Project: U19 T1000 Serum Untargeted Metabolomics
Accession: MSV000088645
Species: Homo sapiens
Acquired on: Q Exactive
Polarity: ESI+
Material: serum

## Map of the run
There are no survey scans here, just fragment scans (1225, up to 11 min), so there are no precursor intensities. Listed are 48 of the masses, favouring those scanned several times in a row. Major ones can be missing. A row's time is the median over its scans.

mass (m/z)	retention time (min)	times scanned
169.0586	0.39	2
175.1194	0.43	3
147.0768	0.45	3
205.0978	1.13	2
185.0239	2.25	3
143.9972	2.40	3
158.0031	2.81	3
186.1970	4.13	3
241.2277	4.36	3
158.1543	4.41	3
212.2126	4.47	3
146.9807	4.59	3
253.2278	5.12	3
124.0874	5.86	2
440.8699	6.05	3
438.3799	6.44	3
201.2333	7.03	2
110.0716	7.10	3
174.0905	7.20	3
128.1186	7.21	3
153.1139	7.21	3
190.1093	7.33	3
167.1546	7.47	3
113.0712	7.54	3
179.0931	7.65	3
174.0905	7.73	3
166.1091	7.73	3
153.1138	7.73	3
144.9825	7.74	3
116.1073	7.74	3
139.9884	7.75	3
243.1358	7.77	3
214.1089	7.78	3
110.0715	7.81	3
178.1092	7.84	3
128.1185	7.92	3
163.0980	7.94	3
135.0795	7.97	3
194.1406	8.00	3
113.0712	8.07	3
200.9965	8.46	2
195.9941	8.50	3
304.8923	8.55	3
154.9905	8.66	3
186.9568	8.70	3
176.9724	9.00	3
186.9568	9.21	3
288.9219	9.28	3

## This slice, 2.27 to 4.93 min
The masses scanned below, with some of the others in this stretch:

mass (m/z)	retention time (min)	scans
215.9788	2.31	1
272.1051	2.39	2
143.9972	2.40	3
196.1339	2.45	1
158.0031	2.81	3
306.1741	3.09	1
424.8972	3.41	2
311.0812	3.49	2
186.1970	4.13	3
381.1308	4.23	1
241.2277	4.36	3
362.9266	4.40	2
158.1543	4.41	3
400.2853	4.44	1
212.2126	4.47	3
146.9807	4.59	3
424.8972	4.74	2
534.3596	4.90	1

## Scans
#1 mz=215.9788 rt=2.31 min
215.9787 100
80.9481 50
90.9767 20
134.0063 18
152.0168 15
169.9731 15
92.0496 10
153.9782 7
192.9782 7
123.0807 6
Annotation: Precursor loses CH2O2 to 169.9731. Fragments: 169.9731 C6H4NOS2+, 152.0168 C7H6NOS+, 134.0063 C7H4NS+, 92.0496 C6H6N+. Composition C7H6NO3S2+; not identified further.

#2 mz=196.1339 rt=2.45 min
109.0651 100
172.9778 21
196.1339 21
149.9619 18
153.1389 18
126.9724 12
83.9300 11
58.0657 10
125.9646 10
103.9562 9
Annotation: Assigned product ions: 109.0651 C7H9O+, 58.0657 C3H8N+. Tentative composition C11H18NO2+.

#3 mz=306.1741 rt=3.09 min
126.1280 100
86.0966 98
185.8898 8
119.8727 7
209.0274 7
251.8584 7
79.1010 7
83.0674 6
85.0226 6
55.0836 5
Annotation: By mass alone: 126.1280 C8H16N+, 86.0966 C5H12N+. Ranked ion formulas (unconfirmed): C14H28NO4S+, score 0.33. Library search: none.

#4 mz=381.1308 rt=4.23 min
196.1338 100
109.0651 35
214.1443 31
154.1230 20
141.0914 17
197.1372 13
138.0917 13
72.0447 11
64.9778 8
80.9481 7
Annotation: Fragment formulas: 196.1338 C11H18NO2+, 109.0651 C7H9O+. Tentative composition C18H25N2O3S2+.

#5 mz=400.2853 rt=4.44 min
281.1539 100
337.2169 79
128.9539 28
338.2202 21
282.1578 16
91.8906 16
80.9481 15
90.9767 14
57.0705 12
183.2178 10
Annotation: Peaks explained: 337.2169 C23H29O2+, 57.0705 C4H9+. Ion C25H38NO3+, likely [M+NH4]+ of C25H34O3; structure open. Much of the strong signal is not assigned to this ion.

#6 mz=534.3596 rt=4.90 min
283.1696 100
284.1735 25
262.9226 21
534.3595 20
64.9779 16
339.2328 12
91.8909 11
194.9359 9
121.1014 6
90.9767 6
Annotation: By mass alone: 121.1014 C9H13+. No formula scored well. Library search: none.

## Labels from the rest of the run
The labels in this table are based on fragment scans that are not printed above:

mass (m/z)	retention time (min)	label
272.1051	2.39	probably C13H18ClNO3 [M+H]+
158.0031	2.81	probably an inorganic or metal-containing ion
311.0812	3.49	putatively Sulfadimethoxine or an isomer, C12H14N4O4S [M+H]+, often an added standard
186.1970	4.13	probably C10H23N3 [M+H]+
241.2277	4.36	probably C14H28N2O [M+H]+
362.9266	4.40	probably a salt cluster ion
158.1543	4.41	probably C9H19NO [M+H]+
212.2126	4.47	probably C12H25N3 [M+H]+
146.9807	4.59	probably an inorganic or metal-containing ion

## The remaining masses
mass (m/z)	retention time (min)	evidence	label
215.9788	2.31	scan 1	probably C7H6NO3S2+
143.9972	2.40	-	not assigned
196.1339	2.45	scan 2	tentatively C11H18NO2+
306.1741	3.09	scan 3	not assigned
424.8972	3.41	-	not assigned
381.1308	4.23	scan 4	tentatively C18H25N2O3S2+
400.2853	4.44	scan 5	probably C25H34O3 [M+NH4]+ (the spectrum may be mixed)
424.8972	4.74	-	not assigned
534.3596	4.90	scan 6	not assigned